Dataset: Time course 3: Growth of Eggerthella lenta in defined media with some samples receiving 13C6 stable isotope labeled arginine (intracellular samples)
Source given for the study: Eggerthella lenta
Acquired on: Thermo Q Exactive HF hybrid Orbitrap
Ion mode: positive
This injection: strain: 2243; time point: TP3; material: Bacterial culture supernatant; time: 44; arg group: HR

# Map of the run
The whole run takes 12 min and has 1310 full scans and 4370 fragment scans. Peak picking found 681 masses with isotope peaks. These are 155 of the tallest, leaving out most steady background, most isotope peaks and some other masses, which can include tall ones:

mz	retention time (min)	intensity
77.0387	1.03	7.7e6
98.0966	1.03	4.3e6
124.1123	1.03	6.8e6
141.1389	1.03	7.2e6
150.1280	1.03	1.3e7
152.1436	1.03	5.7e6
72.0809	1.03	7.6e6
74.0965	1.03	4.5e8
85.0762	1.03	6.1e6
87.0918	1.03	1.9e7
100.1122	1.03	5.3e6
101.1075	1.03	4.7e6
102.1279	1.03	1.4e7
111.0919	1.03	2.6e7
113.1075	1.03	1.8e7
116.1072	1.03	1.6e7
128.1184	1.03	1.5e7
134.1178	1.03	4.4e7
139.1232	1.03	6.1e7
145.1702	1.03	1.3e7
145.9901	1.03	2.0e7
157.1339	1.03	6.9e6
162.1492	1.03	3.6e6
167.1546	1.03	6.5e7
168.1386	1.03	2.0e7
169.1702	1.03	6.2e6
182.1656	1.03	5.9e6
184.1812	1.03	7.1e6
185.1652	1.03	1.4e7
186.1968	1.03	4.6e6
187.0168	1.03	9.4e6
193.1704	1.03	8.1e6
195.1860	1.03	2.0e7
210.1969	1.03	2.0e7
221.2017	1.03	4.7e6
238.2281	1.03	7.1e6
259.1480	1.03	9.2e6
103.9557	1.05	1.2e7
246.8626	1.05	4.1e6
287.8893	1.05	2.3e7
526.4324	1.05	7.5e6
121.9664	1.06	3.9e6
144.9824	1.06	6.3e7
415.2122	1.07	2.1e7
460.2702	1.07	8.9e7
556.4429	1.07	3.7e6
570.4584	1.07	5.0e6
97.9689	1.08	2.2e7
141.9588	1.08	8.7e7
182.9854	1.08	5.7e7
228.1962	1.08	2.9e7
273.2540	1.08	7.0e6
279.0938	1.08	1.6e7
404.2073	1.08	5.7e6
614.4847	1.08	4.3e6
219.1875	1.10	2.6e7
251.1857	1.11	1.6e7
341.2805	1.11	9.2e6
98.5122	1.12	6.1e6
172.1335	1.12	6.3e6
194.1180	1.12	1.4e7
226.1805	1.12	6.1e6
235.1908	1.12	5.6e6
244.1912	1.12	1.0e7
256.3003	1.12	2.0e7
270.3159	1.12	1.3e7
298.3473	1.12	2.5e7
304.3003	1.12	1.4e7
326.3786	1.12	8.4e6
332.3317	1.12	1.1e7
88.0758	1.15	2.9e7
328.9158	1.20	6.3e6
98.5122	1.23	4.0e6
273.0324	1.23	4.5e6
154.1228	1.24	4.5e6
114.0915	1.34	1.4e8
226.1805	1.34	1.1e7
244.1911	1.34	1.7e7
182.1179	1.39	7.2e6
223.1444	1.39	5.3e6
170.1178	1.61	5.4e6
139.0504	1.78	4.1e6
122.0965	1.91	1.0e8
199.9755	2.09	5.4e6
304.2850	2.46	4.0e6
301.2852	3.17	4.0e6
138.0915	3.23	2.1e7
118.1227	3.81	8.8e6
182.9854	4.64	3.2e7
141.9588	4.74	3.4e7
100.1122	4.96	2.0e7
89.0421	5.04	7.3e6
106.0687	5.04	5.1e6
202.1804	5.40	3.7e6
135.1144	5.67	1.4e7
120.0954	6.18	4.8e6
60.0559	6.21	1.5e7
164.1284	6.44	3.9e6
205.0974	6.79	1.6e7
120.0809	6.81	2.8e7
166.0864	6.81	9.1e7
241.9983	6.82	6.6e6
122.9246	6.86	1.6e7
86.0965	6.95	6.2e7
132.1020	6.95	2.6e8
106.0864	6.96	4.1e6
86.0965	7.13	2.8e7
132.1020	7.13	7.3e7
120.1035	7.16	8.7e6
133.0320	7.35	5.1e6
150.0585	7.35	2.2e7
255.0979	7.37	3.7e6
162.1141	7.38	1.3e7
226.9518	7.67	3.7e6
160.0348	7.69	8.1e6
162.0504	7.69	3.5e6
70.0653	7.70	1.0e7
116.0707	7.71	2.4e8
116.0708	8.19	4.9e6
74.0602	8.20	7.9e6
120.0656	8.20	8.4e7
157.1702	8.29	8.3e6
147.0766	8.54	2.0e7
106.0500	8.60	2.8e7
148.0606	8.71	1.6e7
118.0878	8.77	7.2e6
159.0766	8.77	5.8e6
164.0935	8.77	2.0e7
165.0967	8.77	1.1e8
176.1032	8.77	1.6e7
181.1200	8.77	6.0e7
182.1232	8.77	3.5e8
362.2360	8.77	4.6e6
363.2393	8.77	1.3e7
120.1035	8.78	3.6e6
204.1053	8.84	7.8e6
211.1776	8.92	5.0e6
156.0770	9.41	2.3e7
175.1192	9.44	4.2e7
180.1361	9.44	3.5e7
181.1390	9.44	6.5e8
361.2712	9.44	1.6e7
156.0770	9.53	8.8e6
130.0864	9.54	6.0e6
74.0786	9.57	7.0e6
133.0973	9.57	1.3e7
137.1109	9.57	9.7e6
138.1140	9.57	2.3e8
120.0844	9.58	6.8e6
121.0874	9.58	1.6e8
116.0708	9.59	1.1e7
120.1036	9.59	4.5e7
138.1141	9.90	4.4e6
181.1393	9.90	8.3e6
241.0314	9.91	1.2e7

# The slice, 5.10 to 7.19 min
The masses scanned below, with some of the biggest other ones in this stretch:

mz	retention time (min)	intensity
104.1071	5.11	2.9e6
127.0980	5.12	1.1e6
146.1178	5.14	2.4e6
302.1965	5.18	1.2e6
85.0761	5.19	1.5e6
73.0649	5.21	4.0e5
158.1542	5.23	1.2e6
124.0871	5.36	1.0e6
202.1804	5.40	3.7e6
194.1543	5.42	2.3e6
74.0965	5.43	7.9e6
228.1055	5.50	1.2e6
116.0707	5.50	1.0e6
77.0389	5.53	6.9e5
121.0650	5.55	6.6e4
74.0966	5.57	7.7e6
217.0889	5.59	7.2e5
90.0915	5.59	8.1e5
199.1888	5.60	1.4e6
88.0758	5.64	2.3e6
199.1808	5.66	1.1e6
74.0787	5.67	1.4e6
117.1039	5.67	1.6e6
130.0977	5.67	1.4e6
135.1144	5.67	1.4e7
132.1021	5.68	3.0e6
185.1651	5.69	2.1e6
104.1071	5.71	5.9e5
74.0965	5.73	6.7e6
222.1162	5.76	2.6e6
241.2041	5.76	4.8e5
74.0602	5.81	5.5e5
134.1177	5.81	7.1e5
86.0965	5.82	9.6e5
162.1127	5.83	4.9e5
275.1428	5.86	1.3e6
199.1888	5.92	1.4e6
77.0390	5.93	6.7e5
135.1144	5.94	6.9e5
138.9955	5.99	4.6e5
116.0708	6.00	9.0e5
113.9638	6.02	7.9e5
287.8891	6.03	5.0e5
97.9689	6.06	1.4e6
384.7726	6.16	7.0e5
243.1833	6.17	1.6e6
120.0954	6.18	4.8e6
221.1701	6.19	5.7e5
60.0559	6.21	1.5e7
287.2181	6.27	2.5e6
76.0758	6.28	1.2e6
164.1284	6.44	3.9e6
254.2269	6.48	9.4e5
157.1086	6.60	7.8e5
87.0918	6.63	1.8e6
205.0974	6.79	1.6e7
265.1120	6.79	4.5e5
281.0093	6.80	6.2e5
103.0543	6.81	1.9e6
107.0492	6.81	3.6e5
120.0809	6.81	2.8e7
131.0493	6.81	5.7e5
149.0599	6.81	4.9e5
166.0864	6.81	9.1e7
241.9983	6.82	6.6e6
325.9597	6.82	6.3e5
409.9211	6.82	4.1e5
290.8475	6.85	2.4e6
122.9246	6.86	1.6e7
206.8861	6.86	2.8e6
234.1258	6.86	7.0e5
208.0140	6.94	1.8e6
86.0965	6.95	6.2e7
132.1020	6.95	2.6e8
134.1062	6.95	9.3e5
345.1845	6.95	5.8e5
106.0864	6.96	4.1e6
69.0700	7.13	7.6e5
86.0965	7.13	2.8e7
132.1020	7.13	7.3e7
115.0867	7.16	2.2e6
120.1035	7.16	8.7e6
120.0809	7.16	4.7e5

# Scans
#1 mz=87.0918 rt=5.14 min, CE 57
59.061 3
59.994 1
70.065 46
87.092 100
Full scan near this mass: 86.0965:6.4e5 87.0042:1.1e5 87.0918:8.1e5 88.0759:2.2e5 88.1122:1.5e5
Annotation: C4H11N2+; most likely C4H10N2 as [M+H]+. No structure assigned.
Peak formulas, by exact mass: 59.061 = C2H7N2+ loss of C2H4; 70.065 = C4H8N+ loss of NH3; 87.092 = precursor
Possible structures for C4H10N2 [M+H]+ (probability): 3-iminobutan-2-amine, CC(=N)C(C)N, p=11%; 2-methylcyclopropane-1,1-diamine, CC1CC1(N)N, p=5%; something else, p=84%

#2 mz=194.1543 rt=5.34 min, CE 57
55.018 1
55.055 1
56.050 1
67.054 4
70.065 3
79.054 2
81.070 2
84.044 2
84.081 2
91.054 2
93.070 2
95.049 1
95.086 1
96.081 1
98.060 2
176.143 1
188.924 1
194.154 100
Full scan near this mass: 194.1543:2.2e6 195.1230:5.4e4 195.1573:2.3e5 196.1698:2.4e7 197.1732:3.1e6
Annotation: C12H20NO+; most likely C12H19NO as [M+H]+. No structure assigned.
Peak formulas, by exact mass: 55.018 = C3H3O+; 55.055 = C4H7+; 56.050 = C3H6N+; 67.054 = C5H7+; 70.065 = C4H8N+; 79.054 = C6H7+; 81.070 = C6H9+; 84.044 = C4H6NO+; 84.081 = C5H10N+; 91.054 = C7H7+; 93.070 = C7H9+; 95.049 = C6H7O+ loss of C6H13N; 95.086 = C7H11+ loss of C5H9NO; 96.081 = C6H10N+ loss of C6H10O; 98.060 = C5H8NO+ loss of C7H12; 176.143 = C12H18N+ loss of H2O; 194.154 = precursor
Possible structures for C12H19NO [M+H]+ (probability): 1-azatricyclo[7.3.1.05,13]tridecan-2-one, O=C1CCC2CCCC3CCCN1C32, p=15%; 4-methyl-9-azatricyclo[7.3.0.03,5]dodecan-8-one, CC1C2CCC(=O)N3CCCC3CC12, p=6%; C=CCC1CCCC(=O)N2CCCC12, p=5%; something else, p=74%

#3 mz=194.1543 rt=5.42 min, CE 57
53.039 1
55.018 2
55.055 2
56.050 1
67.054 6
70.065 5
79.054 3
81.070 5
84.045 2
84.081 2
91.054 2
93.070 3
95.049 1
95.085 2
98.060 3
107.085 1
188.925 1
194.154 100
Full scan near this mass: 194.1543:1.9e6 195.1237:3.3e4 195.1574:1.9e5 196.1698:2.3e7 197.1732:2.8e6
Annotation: C12H20NO+; most likely C12H19NO as [M+H]+. No structure assigned.
Peak formulas, by exact mass: 53.039 = C4H5+; 55.018 = C3H3O+; 55.055 = C4H7+; 56.050 = C3H6N+; 67.054 = C5H7+; 70.065 = C4H8N+; 79.054 = C6H7+; 81.070 = C6H9+; 84.045 = C4H6NO+; 84.081 = C5H10N+; 91.054 = C7H7+; 93.070 = C7H9+; 95.049 = C6H7O+ loss of C6H13N; 95.085 = C7H11+ loss of C5H9NO; 98.060 = C5H8NO+ loss of C7H12; 107.085 = C8H11+ loss of C4H9NO; 194.154 = precursor
Possible structures for C12H19NO [M+H]+ (probability): 1-azatricyclo[7.3.1.05,13]tridecan-2-one, O=C1CCC2CCCC3CCCN1C32, p=15%; 4-methyl-9-azatricyclo[7.3.0.03,5]dodecan-8-one, CC1C2CCC(=O)N3CCCC3CC12, p=6%; C=CCC1CCCC(=O)N2CCCC12, p=5%; something else, p=74%

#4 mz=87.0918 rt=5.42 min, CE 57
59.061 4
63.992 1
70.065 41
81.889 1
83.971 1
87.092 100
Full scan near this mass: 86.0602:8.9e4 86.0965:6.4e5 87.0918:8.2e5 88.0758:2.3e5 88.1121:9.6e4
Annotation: C4H11N2+; most likely C4H10N2 as [M+H]+. No structure assigned.
Peak formulas, by exact mass: 59.061 = C2H7N2+ loss of C2H4; 70.065 = C4H8N+ loss of NH3; 87.092 = precursor
Possible structures for C4H10N2 [M+H]+ (probability): Piperazine, C1CNCCN1, p=14%; pyrrolidin-3-amine, NC1CCNC1, p=8%; butanimidamide, CCCC(=N)N, p=4%; something else, p=74%

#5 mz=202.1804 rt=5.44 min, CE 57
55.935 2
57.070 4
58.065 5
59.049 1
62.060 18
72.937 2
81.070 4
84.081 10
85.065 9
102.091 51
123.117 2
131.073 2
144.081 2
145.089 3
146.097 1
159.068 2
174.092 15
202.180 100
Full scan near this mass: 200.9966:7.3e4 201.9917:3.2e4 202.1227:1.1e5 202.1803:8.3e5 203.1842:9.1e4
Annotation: [M+H]+, C11H23NO2, CC1(C)CC(O)CC(C)(C)N1CCO, 4-Hydroxy-1-(2-hydroxyethyl)-2,2,6,6-tetramethylpiperidine [level 2].
Peak formulas, by exact mass: 57.070 = C4H9+; 58.065 = C3H8N+; 59.049 = C3H7O+; 62.060 = C2H8NO+; 81.070 = C6H9+; 84.081 = C5H10N+ tetrahydropyridinium (piperidine type); 85.065 = C5H9O+; 102.091 = C5H12NO+; 123.117 = C9H15+; 202.180 = precursor

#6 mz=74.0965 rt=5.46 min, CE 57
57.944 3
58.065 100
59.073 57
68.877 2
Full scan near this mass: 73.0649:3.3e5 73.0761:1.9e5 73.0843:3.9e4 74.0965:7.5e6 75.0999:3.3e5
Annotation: C4H12N+; most likely C4H11N as [M+H]+. No structure assigned. Likely class: Organonitrogen compounds.
Peak formulas, by exact mass: 58.065 = C3H8N+ loss of CH4
Possible structures (probability): N,N-Dimethylethylamine, CCN(C)C as [M+H]+, p=35%; Tetramethylammonium, C[N+](C)(C)C as [M]+, p=17%; Sec-Butylamine, CCC(C)N as [M+H]+, p=12%; Diethylamine, CCNCC as [M+H]+, p=11%; something else, p=25%

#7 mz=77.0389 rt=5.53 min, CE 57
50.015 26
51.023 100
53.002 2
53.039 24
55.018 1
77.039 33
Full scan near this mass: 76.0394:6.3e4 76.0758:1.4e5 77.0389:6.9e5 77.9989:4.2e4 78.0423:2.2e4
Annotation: The ion is C6H5+. May be an in-source fragment.
Peak formulas, by exact mass: 50.015 = C4H2+•; 51.023 = C4H3+ loss of C2H2; 77.039 = precursor

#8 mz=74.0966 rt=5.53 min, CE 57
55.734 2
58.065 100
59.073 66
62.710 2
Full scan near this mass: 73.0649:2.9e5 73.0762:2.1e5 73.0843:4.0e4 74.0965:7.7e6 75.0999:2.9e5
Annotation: The ion is C4H12N+. Likely class: Organonitrogen compounds.
Peak formulas, by exact mass: 58.065 = C3H8N+ loss of CH4

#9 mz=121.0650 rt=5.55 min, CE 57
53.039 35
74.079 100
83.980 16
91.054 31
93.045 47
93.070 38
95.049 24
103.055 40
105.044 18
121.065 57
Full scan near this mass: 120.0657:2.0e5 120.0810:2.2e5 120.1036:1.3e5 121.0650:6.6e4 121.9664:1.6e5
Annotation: The ion is C8H9O+. This scan alone may not settle the call.

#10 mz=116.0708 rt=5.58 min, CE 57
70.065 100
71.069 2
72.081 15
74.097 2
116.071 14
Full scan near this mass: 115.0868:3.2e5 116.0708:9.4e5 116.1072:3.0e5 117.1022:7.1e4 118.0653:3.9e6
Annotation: C5H10NO2+; most likely C5H9NO2 as [M+H]+. No structure assigned.
Peak formulas, by exact mass: 70.065 = C4H8N+ loss of CH2O2; 72.081 = C4H10N+ loss of CO2; 116.071 = precursor
Possible structures for C5H9NO2 [M+H]+ (probability): Proline, O=C(O)C1CCCN1, p=32%; something else, p=68%

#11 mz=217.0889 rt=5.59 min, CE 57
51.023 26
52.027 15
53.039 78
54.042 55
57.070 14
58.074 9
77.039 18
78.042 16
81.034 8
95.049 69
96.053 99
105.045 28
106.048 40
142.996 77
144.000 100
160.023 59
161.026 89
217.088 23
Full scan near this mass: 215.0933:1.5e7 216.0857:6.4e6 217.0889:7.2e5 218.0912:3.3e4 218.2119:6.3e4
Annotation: Probably not a sample metabolite as such: magnesium adduct ion, MgC4H16N3O4Na+.

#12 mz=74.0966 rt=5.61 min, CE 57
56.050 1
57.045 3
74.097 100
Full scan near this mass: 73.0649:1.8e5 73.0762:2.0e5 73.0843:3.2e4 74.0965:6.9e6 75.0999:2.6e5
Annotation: Tentative composition C4H12N+. This scan alone may not settle the call.

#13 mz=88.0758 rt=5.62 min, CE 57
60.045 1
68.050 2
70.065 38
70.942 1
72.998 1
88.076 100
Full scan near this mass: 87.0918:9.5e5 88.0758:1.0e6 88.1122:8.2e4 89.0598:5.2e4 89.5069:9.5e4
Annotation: C4H10NO+; most likely C4H9NO as [M+H]+. No structure assigned. This scan alone may not settle the call.
Peak formulas, by exact mass: 70.065 = C4H8N+ loss of H2O; 88.076 = precursor
Possible structures (probability): 2-(1-Aziridinyl)ethanol, OCCN1CC1 as [M+H]+, p=16%; Morpholine, C1COCCN1 as [M+H]+, p=6%; Diethanolamine, OCCNCCO as [M+H-H2O]+, p=5%; pyrrolidin-3-ol, OC1CCNC1 as [M+H]+, p=3%; something else, p=70%

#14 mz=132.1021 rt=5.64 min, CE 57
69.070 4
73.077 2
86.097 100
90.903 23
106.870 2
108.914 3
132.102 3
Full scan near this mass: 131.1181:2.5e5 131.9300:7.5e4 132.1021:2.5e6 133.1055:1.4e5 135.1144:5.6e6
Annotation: [M+H]+ of C6H13NO2; a weak lead is Leucine, CC(C)CC(N)C(=O)O or something close to it.
Peak formulas, by exact mass: 69.070 = C5H9+ loss of CH5NO2; 86.097 = C5H12N+ loss of CH2O2; 132.102 = precursor

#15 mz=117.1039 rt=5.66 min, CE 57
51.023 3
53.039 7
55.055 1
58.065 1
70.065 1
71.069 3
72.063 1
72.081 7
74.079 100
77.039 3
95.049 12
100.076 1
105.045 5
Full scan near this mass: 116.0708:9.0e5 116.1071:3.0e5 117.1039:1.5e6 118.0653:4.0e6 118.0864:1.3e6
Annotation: By mass alone: 72.081 C4H10N+. No formula scored well. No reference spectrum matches.

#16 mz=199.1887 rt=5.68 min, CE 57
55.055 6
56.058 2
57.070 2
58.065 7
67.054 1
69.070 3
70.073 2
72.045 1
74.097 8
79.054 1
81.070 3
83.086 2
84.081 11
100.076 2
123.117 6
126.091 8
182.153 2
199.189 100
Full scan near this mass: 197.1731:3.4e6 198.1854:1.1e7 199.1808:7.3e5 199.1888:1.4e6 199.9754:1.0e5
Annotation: By mass alone: 74.097 C4H12N+. No formula scored well. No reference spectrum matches.

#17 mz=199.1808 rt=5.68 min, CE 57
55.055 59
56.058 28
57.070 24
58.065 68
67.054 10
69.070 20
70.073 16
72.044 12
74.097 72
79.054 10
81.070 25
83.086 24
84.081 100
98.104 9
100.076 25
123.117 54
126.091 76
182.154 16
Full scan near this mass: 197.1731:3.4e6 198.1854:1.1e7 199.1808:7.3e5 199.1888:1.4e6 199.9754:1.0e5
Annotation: Candidate ion formulas, none certain: C11H23N2O+ 0.95. Top candidate: [M+H]+ of C11H22N2O. Assuming C11H23N2O+: peaks explained: 182.154 C11H20NO+, 126.091 C7H12NO+, 123.117 C9H15+, 100.076 C5H10NO+, 84.081 C5H10N+, 83.086 C6H11+, 81.070 C6H9+, 79.054 C6H7+, 74.097 C4H12N+, 72.044 C3H6NO+, 69.070 C5H9+, 67.054 C5H7+, 58.065 C3H8N+, 57.070 C4H9+, 55.055 C4H7+. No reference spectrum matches. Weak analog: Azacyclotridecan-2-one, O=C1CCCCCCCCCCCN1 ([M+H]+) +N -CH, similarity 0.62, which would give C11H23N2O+. The spectrum may be mixed.

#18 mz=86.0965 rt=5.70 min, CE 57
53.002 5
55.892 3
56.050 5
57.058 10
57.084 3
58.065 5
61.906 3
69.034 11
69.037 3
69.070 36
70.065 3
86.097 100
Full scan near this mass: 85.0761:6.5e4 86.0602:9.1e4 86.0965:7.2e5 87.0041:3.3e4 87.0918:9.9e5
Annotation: C5H12N+; most likely C5H11N as [M+H]+. No structure assigned.
Peak formulas, by exact mass: 56.050 = C3H6N+ loss of C2H6; 58.065 = C3H8N+ loss of C2H4; 69.070 = C5H9+ loss of NH3; 70.065 = C4H8N+ loss of CH4; 86.097 = precursor
Possible structures for C5H11N [M+H]+ (probability): pentan-2-imine, CCCC(C)=N, p=7%; Piperidine, C1CCNCC1, p=7%; something else, p=86%

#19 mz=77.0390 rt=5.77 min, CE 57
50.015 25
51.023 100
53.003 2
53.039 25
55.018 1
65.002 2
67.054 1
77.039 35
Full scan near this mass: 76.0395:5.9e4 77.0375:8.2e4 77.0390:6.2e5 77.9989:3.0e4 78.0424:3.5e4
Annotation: Tentatively Phenol, Oc1ccccc1 (C6H6O, [M+H-H2O]+).
Peak formulas, by exact mass: 50.015 = C4H2+•; 51.023 = C4H3+ loss of C2H2; 77.039 = precursor
Possible structures for C6H6O [M+H-H2O]+ (probability): Phenol, Oc1ccccc1, p=66%; something else, p=34%

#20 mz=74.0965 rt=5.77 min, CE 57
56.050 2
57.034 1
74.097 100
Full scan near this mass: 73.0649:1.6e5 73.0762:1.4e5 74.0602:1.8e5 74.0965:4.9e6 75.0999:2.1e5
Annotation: The ion is C4H12N+.

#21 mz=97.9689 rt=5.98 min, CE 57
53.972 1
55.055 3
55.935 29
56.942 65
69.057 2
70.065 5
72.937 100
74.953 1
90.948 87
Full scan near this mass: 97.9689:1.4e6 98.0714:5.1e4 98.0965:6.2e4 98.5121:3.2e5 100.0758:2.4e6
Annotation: Likely inorganic or metal-containing ion.

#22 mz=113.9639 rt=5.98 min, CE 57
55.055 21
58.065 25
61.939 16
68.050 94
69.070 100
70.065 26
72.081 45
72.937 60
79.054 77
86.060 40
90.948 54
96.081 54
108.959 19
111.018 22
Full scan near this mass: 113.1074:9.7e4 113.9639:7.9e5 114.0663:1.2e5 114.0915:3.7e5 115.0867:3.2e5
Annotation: Probably not a sample metabolite as such: iron adduct ion, FeC2H4NO+.

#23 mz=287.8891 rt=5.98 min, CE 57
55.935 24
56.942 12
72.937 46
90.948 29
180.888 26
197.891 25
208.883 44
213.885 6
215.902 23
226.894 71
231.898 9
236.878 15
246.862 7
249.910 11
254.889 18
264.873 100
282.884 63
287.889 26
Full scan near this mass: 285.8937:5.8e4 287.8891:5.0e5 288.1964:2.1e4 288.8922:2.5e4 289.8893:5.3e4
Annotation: Likely inorganic or metal-containing ion.

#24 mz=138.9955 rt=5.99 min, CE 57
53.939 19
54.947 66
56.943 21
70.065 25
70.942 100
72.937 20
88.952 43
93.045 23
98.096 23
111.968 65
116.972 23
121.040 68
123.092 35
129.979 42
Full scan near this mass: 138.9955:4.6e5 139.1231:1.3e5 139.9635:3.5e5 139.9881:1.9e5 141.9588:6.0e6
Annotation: Likely inorganic or metal-containing ion.

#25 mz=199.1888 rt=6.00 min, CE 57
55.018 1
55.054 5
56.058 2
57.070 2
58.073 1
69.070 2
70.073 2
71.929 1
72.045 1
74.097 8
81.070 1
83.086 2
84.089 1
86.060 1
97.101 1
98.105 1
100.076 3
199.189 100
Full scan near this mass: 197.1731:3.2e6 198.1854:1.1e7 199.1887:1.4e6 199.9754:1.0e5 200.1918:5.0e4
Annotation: By mass alone: 74.097 C4H12N+. No formula scored well. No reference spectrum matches.

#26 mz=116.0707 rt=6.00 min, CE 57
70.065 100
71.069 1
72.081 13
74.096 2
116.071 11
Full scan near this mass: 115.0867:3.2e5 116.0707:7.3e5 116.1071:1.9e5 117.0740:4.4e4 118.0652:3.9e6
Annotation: C5H10NO2+; most likely C5H9NO2 as [M+H]+. No structure assigned.
Peak formulas, by exact mass: 70.065 = C4H8N+ loss of CH2O2; 72.081 = C4H10N+ loss of CO2; 116.071 = precursor
Possible structures for C5H9NO2 [M+H]+ (probability): Proline, O=C(O)C1CCCN1, p=32%; something else, p=68%

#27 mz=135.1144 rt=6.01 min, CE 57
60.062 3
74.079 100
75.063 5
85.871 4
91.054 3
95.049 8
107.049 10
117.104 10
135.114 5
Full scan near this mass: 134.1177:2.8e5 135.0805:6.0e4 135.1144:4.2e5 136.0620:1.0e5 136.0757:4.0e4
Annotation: No formula scored well. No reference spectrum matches.

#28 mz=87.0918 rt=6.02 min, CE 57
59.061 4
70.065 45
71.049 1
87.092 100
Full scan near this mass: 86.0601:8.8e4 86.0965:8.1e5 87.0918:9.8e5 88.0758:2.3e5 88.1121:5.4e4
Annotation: C4H11N2+; most likely C4H10N2 as [M+H]+. No structure assigned.
Peak formulas, by exact mass: 59.061 = C2H7N2+ loss of C2H4; 70.065 = C4H8N+ loss of NH3; 87.092 = precursor
Possible structures for C4H10N2 [M+H]+ (probability): 3-iminobutan-2-amine, CC(=N)C(C)N, p=11%; 2-methylcyclopropane-1,1-diamine, CC1CC1(N)N, p=6%; but-2-ene-1,1-diamine, CC=CC(N)N, p=3%; something else, p=80%

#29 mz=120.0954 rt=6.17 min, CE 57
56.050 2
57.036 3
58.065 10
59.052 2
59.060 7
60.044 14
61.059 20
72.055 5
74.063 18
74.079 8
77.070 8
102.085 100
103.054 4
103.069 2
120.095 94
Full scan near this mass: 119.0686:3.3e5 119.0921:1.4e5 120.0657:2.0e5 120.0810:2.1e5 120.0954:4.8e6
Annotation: Mass differences fit H2O to 102.085. No formula scored well. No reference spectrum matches.

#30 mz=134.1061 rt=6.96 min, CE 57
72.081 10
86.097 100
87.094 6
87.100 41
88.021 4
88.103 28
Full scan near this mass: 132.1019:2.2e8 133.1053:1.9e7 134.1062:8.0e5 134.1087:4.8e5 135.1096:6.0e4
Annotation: By mass alone: 86.097 C5H12N+, 72.081 C4H10N+. Often a marker: 86.097 (leucine or isoleucine immonium); isomers are possible. No formula scored well. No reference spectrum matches.

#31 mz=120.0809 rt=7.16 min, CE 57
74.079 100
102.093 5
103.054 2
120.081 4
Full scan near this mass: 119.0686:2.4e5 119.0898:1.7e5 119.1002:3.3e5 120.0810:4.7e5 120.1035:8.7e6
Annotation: Tentative composition C8H10N+. May be an in-source fragment. The spectrum may be mixed.

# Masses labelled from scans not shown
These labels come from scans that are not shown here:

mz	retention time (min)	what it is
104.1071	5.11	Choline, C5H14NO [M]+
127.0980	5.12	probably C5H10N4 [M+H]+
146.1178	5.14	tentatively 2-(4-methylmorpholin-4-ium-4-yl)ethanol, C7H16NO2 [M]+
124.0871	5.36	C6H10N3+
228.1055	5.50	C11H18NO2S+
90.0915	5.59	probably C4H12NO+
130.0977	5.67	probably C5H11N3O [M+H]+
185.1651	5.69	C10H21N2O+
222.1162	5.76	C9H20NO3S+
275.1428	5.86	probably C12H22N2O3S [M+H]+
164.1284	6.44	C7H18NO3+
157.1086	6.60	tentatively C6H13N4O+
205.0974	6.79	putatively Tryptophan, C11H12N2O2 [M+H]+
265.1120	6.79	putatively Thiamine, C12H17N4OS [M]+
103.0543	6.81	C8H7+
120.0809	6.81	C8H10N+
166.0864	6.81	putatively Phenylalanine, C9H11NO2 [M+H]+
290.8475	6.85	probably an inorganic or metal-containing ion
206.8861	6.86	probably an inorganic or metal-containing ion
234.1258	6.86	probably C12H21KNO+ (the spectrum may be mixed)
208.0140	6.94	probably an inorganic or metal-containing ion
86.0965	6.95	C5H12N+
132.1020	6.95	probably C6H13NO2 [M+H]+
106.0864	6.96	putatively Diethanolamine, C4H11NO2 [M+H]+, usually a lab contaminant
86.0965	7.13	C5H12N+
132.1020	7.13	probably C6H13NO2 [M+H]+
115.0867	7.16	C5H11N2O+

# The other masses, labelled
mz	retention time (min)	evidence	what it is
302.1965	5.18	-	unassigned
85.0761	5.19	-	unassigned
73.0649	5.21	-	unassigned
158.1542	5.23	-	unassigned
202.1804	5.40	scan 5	putatively 4-Hydroxy-1-(2-hydroxyethyl)-2,2,6,6-tetramethylpiperidine, C11H23NO2 [M+H]+, usually a lab contaminant
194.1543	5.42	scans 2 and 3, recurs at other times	probably C12H19NO [M+H]+ (perhaps background, or a peak's tail)
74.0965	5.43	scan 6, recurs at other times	probably C4H11N [M+H]+ (perhaps background, or a peak's tail)
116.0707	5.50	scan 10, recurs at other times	probably C5H9NO2 [M+H]+ (perhaps background, or a peak's tail)
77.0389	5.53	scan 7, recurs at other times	C6H5+ (perhaps background, or a peak's tail)
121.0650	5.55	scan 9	probably C8H9O+
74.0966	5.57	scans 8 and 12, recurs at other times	C4H12N+ (perhaps background, or a peak's tail)
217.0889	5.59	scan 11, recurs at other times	probably a magnesium adduct ion (perhaps background, or a peak's tail)
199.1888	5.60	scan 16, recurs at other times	unassigned (perhaps background, or a peak's tail)
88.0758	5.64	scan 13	probably C4H9NO [M+H]+
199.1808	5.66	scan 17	unassigned
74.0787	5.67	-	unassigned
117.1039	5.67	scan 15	unassigned
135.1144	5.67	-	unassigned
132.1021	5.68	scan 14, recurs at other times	tentatively Leucine or an isomer, C6H13NO2 [M+H]+ (perhaps background, or a peak's tail)
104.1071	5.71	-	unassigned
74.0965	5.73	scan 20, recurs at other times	probably C4H12N+ (perhaps background, or a peak's tail)
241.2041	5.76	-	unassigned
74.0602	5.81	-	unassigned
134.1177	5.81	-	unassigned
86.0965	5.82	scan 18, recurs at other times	probably C5H11N [M+H]+ (perhaps background, or a peak's tail)
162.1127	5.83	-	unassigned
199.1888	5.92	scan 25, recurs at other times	unassigned (perhaps background, or a peak's tail)
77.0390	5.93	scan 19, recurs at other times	tentatively Phenol, C6H6O [M+H-H2O]+ (perhaps background, or a peak's tail)
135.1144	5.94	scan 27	unassigned
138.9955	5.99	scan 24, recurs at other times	probably an inorganic or metal-containing ion (perhaps background, or a peak's tail)
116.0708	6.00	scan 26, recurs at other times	probably C5H9NO2 [M+H]+ (perhaps background, or a peak's tail)
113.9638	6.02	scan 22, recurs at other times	probably an iron adduct ion (perhaps background, or a peak's tail)
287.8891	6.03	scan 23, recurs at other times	probably an inorganic or metal-containing ion (perhaps background, or a peak's tail)
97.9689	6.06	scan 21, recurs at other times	probably an inorganic or metal-containing ion (perhaps background, or a peak's tail)
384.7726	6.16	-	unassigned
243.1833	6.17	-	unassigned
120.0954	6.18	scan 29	unassigned
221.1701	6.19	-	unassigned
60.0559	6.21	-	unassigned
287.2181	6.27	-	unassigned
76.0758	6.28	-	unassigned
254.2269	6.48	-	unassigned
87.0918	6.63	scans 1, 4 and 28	probably C4H10N2 [M+H]+
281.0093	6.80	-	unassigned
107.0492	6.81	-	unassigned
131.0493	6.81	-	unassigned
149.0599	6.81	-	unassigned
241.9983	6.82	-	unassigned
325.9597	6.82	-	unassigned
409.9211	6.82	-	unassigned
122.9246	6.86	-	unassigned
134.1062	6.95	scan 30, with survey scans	probably an isotope peak of 132.1020
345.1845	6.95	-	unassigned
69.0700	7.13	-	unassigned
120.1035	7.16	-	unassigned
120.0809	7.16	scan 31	tentatively C8H10N+ (the spectrum may be mixed)